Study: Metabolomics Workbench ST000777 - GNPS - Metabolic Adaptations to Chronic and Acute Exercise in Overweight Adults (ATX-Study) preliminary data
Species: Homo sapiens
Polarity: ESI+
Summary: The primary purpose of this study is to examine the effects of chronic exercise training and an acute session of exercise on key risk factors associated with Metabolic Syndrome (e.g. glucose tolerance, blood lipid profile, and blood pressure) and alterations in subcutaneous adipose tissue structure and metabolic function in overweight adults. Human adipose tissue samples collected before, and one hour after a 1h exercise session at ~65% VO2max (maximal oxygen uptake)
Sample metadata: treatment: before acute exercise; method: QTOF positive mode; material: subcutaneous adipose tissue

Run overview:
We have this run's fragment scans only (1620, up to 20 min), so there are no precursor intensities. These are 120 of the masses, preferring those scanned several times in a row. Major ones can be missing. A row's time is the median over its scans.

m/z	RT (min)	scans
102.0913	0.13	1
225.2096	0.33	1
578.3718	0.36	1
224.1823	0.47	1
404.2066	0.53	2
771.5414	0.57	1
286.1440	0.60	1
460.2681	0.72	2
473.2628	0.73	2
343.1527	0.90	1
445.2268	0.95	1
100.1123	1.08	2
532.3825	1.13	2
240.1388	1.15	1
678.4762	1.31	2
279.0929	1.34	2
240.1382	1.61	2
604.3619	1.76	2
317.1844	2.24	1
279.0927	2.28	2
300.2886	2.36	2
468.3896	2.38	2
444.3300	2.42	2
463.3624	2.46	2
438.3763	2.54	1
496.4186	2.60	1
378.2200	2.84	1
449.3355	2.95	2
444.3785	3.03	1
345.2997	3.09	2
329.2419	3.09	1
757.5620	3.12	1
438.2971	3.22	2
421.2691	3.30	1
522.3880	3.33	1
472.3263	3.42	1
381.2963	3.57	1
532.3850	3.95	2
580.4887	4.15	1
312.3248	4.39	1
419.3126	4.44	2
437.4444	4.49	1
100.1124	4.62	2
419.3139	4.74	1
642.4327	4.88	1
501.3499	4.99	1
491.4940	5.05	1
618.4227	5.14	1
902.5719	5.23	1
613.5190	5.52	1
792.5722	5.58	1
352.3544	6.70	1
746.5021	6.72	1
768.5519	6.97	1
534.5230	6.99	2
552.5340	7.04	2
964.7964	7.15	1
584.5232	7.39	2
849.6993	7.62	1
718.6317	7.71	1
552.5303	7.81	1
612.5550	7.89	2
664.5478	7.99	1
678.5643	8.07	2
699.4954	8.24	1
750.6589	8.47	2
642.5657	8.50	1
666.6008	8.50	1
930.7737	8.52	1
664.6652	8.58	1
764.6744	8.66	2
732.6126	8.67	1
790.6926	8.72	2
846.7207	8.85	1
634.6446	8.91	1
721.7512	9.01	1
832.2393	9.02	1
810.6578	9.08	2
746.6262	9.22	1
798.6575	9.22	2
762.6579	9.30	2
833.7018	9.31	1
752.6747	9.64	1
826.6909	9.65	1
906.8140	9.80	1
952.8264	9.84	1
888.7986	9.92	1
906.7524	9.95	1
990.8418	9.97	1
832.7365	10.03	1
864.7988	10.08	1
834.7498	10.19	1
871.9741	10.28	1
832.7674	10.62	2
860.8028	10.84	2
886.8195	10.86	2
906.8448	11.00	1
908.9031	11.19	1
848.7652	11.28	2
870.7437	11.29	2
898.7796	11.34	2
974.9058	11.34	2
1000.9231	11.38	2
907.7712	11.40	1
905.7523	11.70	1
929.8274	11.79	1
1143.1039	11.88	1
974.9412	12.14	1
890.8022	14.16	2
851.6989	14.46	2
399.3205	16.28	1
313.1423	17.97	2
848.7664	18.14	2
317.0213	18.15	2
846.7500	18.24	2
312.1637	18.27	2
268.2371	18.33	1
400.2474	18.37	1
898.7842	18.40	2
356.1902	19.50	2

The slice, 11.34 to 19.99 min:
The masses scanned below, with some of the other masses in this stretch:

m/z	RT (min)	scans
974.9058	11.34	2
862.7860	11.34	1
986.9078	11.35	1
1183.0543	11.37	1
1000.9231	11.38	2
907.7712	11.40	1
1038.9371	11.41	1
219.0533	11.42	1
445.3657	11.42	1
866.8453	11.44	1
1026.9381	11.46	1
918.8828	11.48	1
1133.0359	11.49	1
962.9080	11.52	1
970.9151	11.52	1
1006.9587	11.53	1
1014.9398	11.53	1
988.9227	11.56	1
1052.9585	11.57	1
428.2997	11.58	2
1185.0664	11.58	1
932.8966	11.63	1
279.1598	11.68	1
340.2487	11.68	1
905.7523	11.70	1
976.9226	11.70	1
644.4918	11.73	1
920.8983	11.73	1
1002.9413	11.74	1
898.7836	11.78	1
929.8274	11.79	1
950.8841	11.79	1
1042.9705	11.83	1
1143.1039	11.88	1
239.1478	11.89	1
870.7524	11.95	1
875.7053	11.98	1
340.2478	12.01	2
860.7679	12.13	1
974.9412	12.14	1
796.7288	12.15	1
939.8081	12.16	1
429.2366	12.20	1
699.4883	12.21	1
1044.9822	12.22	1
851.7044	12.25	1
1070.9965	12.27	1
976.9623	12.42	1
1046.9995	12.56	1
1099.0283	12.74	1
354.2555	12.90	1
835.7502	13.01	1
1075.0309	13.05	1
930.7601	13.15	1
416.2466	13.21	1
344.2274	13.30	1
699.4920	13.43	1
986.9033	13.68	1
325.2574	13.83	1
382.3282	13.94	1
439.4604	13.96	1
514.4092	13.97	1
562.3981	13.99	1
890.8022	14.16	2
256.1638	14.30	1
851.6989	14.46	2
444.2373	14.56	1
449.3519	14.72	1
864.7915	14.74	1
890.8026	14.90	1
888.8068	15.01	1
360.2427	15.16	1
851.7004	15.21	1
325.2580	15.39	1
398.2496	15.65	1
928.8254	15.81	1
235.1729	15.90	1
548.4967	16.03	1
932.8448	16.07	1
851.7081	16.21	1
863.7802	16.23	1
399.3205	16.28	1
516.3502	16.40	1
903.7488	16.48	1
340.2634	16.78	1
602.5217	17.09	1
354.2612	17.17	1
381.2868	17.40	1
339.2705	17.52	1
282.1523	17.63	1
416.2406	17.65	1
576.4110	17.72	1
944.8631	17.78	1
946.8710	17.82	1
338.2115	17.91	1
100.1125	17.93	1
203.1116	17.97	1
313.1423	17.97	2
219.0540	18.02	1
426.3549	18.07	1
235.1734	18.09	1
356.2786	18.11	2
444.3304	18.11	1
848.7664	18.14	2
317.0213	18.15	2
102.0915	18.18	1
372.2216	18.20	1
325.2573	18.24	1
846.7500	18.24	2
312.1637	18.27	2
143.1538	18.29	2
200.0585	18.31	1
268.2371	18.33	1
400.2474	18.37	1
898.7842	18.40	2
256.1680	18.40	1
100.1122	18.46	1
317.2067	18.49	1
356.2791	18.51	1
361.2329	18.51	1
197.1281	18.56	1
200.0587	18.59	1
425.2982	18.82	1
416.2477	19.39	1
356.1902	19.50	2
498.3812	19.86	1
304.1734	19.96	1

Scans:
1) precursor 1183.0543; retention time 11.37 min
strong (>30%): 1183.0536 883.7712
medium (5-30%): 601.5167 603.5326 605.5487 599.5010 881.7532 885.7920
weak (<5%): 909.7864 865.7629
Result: Ion C75H140NO8+, likely [M+NH4]+ of C75H136O8; structure open.

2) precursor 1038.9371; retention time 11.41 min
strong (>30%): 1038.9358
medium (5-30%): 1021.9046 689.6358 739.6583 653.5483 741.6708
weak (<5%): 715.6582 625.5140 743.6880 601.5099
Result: Composition C67H124NO6+; not identified further. Likely class: Glycerolipids.
Assigned peaks: 653.5483 = C43H73O4+; 689.6358 = C44H83NO4+•; 715.6582 = C47H87O4+; 739.6583 = C49H87O4+; 741.6708 = C49H89O4+; 743.6880 = C49H91O4+; 1038.9358 = C67H124NO6+ precursor

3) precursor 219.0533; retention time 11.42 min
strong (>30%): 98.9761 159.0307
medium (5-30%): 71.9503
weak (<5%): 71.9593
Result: Reads as metal adduct ion.

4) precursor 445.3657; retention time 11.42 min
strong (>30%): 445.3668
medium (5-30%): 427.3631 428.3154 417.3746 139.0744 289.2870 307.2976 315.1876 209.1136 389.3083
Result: Tentative composition C29H49O3+.

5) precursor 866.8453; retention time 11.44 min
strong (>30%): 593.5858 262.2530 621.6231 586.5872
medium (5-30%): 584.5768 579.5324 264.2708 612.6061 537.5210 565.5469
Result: Tentative composition C55H112NO5+. Likely class: Glycerolipids. This scan alone may not settle the call.
Assigned peaks: 262.2530 = C18H32N+; 537.5210 = C35H69O3+; 593.5858 = C39H77O3+

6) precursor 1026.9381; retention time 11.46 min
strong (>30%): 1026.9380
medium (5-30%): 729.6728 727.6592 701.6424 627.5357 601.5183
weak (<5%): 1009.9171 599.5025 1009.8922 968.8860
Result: Ion C66H124NO6+, likely [M+NH4]+ of C66H120O6; structure open. Likely class: Glycerolipids.
Assigned peaks: 599.5025 = C39H67O4+; 601.5183 = C39H69O4+; 627.5357 = C41H71O4+; 701.6424 = C46H85O4+; 727.6592 = C48H87O4+; 729.6728 = C48H89O4+; 1009.9171 = C66H121O6+; 1026.9380 = C66H124NO6+ precursor

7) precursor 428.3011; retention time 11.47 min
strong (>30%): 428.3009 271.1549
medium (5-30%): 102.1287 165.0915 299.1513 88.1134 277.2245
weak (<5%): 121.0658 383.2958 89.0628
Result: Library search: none. No formula scored well. Small ions: 121.0658 C8H9O+, 102.1287 C6H16N+.

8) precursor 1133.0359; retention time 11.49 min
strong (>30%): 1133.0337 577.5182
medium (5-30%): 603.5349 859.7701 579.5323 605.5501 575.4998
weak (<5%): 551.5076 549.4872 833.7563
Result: Composition C71H138NO8+; not identified further.

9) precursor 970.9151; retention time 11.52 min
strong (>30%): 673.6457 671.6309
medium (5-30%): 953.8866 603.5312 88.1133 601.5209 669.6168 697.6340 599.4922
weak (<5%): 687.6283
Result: Tentative composition C63H120NO5+. This ion alone may not settle the call.
Assigned peaks: 601.5209 = C39H69O4+; 603.5312 = C39H71O4+; 669.6168 = C45H81O3+; 671.6309 = C45H83O3+; 673.6457 = C45H85O3+; 687.6283 = C45H83O4+; 953.8866 = C63H117O5+

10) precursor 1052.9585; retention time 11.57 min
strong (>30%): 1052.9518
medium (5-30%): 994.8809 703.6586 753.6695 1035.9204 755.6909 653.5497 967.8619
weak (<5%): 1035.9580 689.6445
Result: Tentative composition C68H126NO6+. Likely class: Glycerolipids.
Assigned peaks: 653.5497 = C43H73O4+; 689.6445 = C45H85O4+; 703.6586 = C46H87O4+; 755.6909 = C50H91O4+; 967.8619 = C62H113NO6+•; 994.8809 = C64H116NO6+; 1035.9580 = C68H125NO5+•; 1052.9518 = C68H126NO6+ precursor

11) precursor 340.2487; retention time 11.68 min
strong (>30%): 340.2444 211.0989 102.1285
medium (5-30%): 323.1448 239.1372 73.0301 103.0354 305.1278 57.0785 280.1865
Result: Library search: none. No formula scored well. Small ions: 102.1285 C6H16N+.

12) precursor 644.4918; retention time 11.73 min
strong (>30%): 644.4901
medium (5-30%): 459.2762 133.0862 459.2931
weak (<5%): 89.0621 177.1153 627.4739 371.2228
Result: Tentative composition C32H70NO11+. This spectrum alone may not be enough to confirm it.

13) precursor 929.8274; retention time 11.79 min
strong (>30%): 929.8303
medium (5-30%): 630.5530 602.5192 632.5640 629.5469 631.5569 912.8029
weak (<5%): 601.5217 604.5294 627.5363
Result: Ion C58H109N2O6+; neutral C58H105NO6, RDBE 7; structure open.
Assigned peaks: 601.5217 = C39H69O4+; 604.5294 = C38H70NO4+; 627.5363 = C41H71O4+; 632.5640 = C40H74NO4+; 912.8029 = C58H106NO6+; 929.8303 = C58H109N2O6+ precursor

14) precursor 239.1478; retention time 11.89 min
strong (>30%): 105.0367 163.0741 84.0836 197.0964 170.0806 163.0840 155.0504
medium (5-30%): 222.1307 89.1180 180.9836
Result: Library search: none. No formula scored well.

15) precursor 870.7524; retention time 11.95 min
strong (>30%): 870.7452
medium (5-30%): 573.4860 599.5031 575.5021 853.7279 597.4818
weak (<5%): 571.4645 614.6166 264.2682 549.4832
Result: [M+NH4]+ of TG 52:5, C55H96O6 (rule-based lipid annotation).
Assigned peaks: 264.2682 = C18H34N+; 573.4860 = C37H65O4+; 575.5021 = C37H67O4+; 599.5031 = C39H67O4+; 853.7279 = C55H97O6+; 870.7452 = C55H100NO6+ precursor

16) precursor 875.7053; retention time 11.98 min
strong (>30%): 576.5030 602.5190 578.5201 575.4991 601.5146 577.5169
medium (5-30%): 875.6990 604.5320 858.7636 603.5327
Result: Appears at about the same time as scan 15, and the two masses fit one molecule, C55H96O6, as [M+NH4]+ there and [M+Na]+ here. That would make the ion C55H96NaO6+.

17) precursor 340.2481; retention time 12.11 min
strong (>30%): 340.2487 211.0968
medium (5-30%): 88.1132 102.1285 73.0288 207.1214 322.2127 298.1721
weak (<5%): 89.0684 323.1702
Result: Tentative composition C19H34NO4+.
Assigned peaks: 73.0288 = C3H5O2+; 102.1285 = C6H16N+; 211.0968 = C11H15O4+; 322.2127 = C19H30O4+•; 340.2487 = C19H34NO4+ precursor

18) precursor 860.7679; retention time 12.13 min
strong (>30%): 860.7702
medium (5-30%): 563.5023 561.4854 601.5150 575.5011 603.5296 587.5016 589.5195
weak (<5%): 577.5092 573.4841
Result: triacylglycerol; TG 51:3; C54H98O6; [M+NH4]+.
Assigned peaks: 561.4854 = C36H65O4+; 563.5023 = C36H67O4+; 573.4841 = C37H65O4+; 575.5011 = C37H67O4+; 577.5092 = C36H67NO4+•; 587.5016 = C38H67O4+; 589.5195 = C38H69O4+; 860.7702 = C54H102NO6+ precursor

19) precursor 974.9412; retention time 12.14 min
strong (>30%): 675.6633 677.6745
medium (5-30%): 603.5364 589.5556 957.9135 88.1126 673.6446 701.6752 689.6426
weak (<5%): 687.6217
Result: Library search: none. No formula scored well. Neutral losses: NH3 to 957.9135. Small ions: 88.1126 C5H14N+.

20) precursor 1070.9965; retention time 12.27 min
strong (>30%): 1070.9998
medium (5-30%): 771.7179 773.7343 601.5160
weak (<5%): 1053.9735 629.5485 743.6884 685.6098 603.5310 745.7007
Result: Ion C69H132NO6+, likely [M+NH4]+ of C69H128O6; structure open. Likely class: Glycerolipids.
Assigned peaks: 601.5160 = C39H69O4+; 603.5310 = C39H71O4+; 629.5485 = C41H73O4+; 685.6098 = C45H81O4+; 743.6884 = C49H91O4+; 771.7179 = C51H95O4+; 773.7343 = C51H97O4+; 1053.9735 = C69H129O6+; 1070.9998 = C69H132NO6+ precursor

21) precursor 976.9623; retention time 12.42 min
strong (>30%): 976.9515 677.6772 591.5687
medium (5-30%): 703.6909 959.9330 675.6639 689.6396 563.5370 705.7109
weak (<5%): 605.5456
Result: Tentative composition C63H126NO5+.
Assigned peaks: 563.5370 = C37H71O3+; 591.5687 = C39H75O3+; 675.6639 = C45H87O3+; 677.6772 = C45H89O3+; 705.7109 = C47H93O3+; 959.9330 = C63H123O5+; 976.9515 = C63H126NO5+ precursor

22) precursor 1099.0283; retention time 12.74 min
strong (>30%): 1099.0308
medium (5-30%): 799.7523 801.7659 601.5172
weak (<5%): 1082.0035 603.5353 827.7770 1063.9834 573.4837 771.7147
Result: Tentative composition C71H136NO6+.
Assigned peaks: 799.7523 = C53H99O4+; 801.7659 = C53H101O4+; 1082.0035 = C71H133O6+; 1099.0308 = C71H136NO6+ precursor

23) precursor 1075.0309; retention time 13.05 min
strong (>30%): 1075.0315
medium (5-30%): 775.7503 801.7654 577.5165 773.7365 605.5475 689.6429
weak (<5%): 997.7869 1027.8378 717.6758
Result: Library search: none. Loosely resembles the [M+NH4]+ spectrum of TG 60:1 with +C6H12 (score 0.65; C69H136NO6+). No formula scored well.

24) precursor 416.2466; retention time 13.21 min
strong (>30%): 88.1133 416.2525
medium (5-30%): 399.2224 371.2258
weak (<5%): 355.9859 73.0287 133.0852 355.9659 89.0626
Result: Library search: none. No formula scored well. Neutral losses: NH3 to 399.2224, CH3NO to 371.2258.

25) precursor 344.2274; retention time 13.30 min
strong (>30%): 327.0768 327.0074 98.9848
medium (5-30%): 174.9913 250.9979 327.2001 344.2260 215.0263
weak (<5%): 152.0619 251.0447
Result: Tentative composition C14H34NO8+. This spectrum alone may not be enough to confirm it. Some main peaks are unassigned, so the spectrum may be mixed.

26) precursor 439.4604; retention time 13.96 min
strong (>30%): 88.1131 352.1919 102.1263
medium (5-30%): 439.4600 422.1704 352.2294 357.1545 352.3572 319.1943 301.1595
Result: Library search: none. No formula scored well. Small ions: 88.1131 C5H14N+.

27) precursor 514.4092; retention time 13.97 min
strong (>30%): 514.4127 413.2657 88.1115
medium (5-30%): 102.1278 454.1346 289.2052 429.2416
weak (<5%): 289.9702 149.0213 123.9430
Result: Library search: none. No formula scored well. Small ions: 102.1278 C6H16N+, 88.1115 C5H14N+.

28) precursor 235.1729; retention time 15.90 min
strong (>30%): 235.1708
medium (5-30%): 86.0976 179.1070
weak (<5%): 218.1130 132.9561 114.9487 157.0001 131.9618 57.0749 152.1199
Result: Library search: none. No formula scored well.

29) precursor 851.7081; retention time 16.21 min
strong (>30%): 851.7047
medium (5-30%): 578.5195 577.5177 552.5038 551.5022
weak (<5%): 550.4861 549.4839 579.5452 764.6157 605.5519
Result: Tentative composition C53H96NaO6+. This ion alone may not settle the call.

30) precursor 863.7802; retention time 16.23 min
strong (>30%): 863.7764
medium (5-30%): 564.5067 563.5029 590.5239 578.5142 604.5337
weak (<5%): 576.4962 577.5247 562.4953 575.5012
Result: Tentative composition C53H103N2O6+. This ion alone may not settle the call.
Assigned peaks: 576.4962 = C36H66NO4+; 578.5142 = C36H68NO4+; 604.5337 = C38H70NO4+; 863.7764 = C53H103N2O6+ precursor

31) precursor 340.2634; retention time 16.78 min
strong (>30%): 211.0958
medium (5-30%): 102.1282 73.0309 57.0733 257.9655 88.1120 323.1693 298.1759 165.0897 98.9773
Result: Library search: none. No formula scored well. Small ions: 102.1282 C6H16N+, 88.1120 C5H14N+.

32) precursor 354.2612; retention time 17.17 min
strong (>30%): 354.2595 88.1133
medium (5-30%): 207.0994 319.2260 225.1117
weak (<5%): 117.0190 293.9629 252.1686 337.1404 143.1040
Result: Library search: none. No formula scored well. Neutral losses: H2O + NH3 to 319.2260. Small ions: 117.0190 C4H5O4+.

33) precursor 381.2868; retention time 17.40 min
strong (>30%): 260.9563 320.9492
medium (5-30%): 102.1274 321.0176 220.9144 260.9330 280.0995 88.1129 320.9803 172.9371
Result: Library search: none. No formula scored well. Small ions: 102.1274 C6H16N+, 88.1129 C5H14N+.

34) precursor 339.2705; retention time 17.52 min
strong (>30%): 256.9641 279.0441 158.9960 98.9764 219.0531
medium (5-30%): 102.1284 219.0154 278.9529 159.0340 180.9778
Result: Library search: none. No formula scored well. Small ions: 102.1284 C6H16N+.

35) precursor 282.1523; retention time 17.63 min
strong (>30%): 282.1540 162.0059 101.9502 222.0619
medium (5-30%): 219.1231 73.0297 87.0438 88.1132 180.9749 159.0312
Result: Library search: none. No formula scored well. Small ions: 87.0438 C4H7O2+.

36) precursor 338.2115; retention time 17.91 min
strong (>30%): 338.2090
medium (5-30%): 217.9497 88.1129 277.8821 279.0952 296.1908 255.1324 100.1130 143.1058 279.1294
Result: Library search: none. No formula scored well. Small ions: 100.1130 C6H14N+, 88.1129 C5H14N+.

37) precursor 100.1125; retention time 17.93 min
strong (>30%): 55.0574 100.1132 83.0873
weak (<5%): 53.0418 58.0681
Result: Composition C6H14N+; not identified further.

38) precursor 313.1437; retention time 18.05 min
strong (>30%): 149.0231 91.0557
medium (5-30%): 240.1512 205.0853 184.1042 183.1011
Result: [M+H]+ of C19H20O4; probably Benzyl butyl phthalate, CCCCOC(=O)c1ccccc1C(=O)OCc1ccccc1 or a near isomer. Likely class: Benzene and substituted derivatives.
Possible structures for C19H20O4 [M+H]+ (probability): Benzyl butyl phthalate, CCCCOC(=O)c1ccccc1C(=O)OCc1ccccc1: 0.44; something else: 0.56
Assigned peaks: 149.0231 = C8H5O3+; 183.1011 = C10H15O3+; 205.0853 = C12H13O3+; 240.1512 = C17H20O+•

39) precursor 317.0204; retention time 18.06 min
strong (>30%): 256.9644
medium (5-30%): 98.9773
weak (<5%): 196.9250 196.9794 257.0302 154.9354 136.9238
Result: Reads as inorganic or metal-containing ion.

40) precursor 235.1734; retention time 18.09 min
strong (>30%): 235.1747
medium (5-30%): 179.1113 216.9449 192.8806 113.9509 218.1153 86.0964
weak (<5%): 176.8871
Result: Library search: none. No formula scored well. Neutral losses: C4H8 to 179.1113.

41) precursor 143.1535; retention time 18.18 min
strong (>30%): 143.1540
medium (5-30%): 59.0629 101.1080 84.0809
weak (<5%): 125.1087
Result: Ion C8H19N2+, likely [M+H]+ of C8H18N2; structure open. Likely class: Organonitrogen compounds.
Possible structures for C8H18N2 [M+H]+ (probability): N,N'-di(propan-2-yl)ethene-1,2-diamine, CC(C)NC=CNC(C)C: 0.06; N,N'-di(propan-2-yl)ethanimidamide, CC(=NC(C)C)NC(C)C: 0.06; something else: 0.88
Assigned peaks: 84.0809 = C5H10N+; 101.1080 = C5H13N2+; 143.1540 = C8H19N2+ precursor

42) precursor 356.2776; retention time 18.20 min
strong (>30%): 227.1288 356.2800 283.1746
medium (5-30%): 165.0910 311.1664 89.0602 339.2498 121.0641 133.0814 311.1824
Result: [M+NH4]+ of C20H34O4; a weak lead is CC(C)(C)CC(C)(C)c1ccc(OCCOCCOCCO)cc1 or something close to it.
Possible structures for C20H34O4 [M+NH4]+ (probability): CC(C)(C)CC(C)(C)c1ccc(OCCOCCOCCO)cc1: 0.41; something else: 0.59
Assigned peaks: 121.0641 = C8H9O+; 165.0910 = C10H13O2+; 227.1288 = C12H19O4+; 356.2800 = C20H38NO4+ precursor

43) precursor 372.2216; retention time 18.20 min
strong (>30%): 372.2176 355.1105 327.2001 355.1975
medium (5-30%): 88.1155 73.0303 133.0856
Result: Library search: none. No formula scored well. Neutral losses: NH3 to 355.1975, CH3NO to 327.2001.

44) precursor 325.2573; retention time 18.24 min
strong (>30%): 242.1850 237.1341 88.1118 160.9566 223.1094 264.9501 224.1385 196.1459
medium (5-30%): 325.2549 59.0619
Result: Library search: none. No formula scored well. Small ions: 88.1118 C5H14N+.

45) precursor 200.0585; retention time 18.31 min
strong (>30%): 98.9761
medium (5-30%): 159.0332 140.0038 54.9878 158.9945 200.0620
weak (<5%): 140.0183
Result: Reads as calcium adduct ion (CaC7H14NO3+).

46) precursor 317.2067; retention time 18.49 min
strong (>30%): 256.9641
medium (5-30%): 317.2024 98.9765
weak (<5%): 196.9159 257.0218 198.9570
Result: Tentative composition C18H30NaO3+. This ion alone may not settle the call. Some main peaks are unassigned, so the spectrum may be mixed.

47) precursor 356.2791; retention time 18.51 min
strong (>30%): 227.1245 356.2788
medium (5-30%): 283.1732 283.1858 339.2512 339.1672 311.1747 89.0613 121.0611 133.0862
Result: Tentative composition C20H38NO4+. This spectrum alone may not be enough to confirm it. Some main peaks are unassigned, so the spectrum may be mixed.

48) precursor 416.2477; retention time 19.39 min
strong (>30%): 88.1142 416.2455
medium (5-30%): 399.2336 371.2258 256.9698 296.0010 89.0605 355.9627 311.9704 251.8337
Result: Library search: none. No formula scored well. Neutral losses: CH3NO to 371.2258. Small ions: 89.0605 C4H9O2+.

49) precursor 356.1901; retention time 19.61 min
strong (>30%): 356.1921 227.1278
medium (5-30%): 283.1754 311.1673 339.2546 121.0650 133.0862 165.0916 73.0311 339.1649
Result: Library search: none. Tentative formulas, best first: C14H30NO9+ 0.79. If right, neutral C14H26O9, [M+NH4]+. Under C14H30NO9+: peaks explained: 339.1649 C14H27O9+, 283.1754 C12H27O7+, 227.1278 C12H19O4+, 165.0916 C10H13O2+, 133.0862 C6H13O3+, 121.0650 C8H9O+. Neutral losses: NH3 to 339.1649.

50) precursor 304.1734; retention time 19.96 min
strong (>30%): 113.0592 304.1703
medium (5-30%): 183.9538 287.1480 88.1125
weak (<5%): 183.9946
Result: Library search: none. Tentative formulas, best first: C14H26NO6+ 0.84. Under C14H26NO6+: fragments: 287.1480 C14H23O6+, 113.0592 C6H9O2+. Neutral losses: NH3 to 287.1480.

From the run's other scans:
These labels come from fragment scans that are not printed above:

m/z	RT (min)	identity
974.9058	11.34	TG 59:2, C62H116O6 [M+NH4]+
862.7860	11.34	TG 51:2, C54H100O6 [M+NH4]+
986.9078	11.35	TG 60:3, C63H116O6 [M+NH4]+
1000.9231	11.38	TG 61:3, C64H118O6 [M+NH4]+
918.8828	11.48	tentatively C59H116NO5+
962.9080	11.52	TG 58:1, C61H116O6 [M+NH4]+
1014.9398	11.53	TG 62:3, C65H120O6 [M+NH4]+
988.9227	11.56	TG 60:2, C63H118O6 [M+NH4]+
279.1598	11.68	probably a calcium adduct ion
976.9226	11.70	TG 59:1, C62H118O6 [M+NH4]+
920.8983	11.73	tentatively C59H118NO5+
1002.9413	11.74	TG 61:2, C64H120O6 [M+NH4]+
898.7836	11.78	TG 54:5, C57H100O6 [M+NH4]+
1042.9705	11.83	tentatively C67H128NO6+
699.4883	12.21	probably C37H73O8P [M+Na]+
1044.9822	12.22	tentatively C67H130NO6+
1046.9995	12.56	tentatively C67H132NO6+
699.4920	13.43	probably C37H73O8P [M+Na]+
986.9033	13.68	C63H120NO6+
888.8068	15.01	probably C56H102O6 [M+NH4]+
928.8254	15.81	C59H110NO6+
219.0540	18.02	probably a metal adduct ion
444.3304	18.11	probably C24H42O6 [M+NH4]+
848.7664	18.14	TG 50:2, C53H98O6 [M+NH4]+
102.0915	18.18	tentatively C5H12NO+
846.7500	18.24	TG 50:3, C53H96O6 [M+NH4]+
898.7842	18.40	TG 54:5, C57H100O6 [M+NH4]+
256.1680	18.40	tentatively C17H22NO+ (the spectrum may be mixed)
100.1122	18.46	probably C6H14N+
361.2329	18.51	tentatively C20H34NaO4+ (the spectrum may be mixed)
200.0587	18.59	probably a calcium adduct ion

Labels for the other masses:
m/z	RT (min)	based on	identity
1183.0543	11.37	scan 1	probably C75H136O8 [M+NH4]+
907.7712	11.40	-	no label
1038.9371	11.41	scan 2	C67H124NO6+
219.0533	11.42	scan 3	probably a metal adduct ion
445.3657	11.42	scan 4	tentatively C29H49O3+
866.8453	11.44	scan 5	tentatively C55H112NO5+
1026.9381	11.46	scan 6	probably C66H120O6 [M+NH4]+
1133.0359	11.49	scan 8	probably C71H138NO8+
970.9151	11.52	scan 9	tentatively C63H120NO5+
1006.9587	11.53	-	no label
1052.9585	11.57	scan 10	tentatively C68H126NO6+
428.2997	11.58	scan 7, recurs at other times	no label (perhaps background, or a peak's tail)
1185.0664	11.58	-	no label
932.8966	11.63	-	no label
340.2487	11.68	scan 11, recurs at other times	no label (perhaps background, or a peak's tail)
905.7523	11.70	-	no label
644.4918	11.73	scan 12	tentatively C32H70NO11+
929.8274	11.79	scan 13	C58H109N2O6+
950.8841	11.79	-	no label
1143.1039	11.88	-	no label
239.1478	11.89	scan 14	no label
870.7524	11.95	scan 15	TG 52:5, C55H96O6 [M+NH4]+
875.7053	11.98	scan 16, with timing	probably [M+Na]+ of the molecule that gives 870.7524 (TG 52:5)
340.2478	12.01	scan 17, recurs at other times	tentatively C19H34NO4+ (perhaps background, or a peak's tail)
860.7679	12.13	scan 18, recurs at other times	TG 51:3, C54H98O6 [M+NH4]+ (perhaps background, or a peak's tail)
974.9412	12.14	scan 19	no label
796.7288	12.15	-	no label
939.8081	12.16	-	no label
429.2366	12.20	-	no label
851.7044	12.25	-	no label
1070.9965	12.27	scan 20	probably C69H128O6 [M+NH4]+
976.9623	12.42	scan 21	tentatively C63H126NO5+
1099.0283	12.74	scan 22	tentatively C71H136NO6+
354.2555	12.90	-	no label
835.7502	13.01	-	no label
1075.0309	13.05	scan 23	no label
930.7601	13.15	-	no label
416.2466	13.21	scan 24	no label
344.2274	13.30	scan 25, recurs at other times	tentatively C14H34NO8+ (the spectrum may be mixed) (perhaps background, or a peak's tail)
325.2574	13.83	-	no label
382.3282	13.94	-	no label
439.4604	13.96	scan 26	no label
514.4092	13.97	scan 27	no label
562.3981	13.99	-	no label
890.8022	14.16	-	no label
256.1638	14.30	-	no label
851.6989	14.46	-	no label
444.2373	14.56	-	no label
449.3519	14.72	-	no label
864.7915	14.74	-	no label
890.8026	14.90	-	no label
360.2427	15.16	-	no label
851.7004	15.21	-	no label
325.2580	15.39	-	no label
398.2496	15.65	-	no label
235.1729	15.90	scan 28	no label
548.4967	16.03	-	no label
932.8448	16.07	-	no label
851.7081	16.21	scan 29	tentatively C53H96NaO6+
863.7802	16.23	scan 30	tentatively C53H103N2O6+
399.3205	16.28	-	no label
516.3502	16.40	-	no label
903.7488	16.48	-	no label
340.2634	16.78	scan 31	no label
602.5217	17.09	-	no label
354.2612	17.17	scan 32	no label
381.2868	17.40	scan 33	no label
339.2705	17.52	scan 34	no label
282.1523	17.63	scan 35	no label
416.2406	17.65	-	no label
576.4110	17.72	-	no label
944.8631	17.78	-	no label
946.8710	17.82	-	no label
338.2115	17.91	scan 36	no label
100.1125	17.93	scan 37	probably C6H14N+
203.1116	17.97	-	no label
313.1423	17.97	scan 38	likely Benzyl butyl phthalate or an isomer, C19H20O4 [M+H]+, usually a lab contaminant
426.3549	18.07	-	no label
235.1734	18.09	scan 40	no label
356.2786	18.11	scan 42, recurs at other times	tentatively CC(C)(C)CC(C)(C)c1ccc(OCCOCCOCCO)cc1 or an isomer, C20H34O4 [M+NH4]+, usually a lab contaminant (perhaps background, or a peak's tail)
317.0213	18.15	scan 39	probably an inorganic or metal-containing ion
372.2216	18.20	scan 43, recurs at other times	no label (perhaps background, or a peak's tail)
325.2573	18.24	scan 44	no label
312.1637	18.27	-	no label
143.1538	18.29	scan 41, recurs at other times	probably C8H18N2 [M+H]+ (perhaps background, or a peak's tail)
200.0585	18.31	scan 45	probably a calcium adduct ion
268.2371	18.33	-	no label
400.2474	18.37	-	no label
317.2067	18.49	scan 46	tentatively C18H30NaO3+ (the spectrum may be mixed)
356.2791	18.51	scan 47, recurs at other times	tentatively C20H38NO4+ (the spectrum may be mixed) (perhaps background, or a peak's tail)
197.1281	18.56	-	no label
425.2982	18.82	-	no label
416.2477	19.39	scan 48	no label
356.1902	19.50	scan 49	no label
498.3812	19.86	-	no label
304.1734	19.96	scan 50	no label

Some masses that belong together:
- At 11.95 min, 2 masses probably come from one molecule, TG 52:5 (C55H96O6): 870.7524 [M+NH4]+ and 875.7053 [M+Na]+.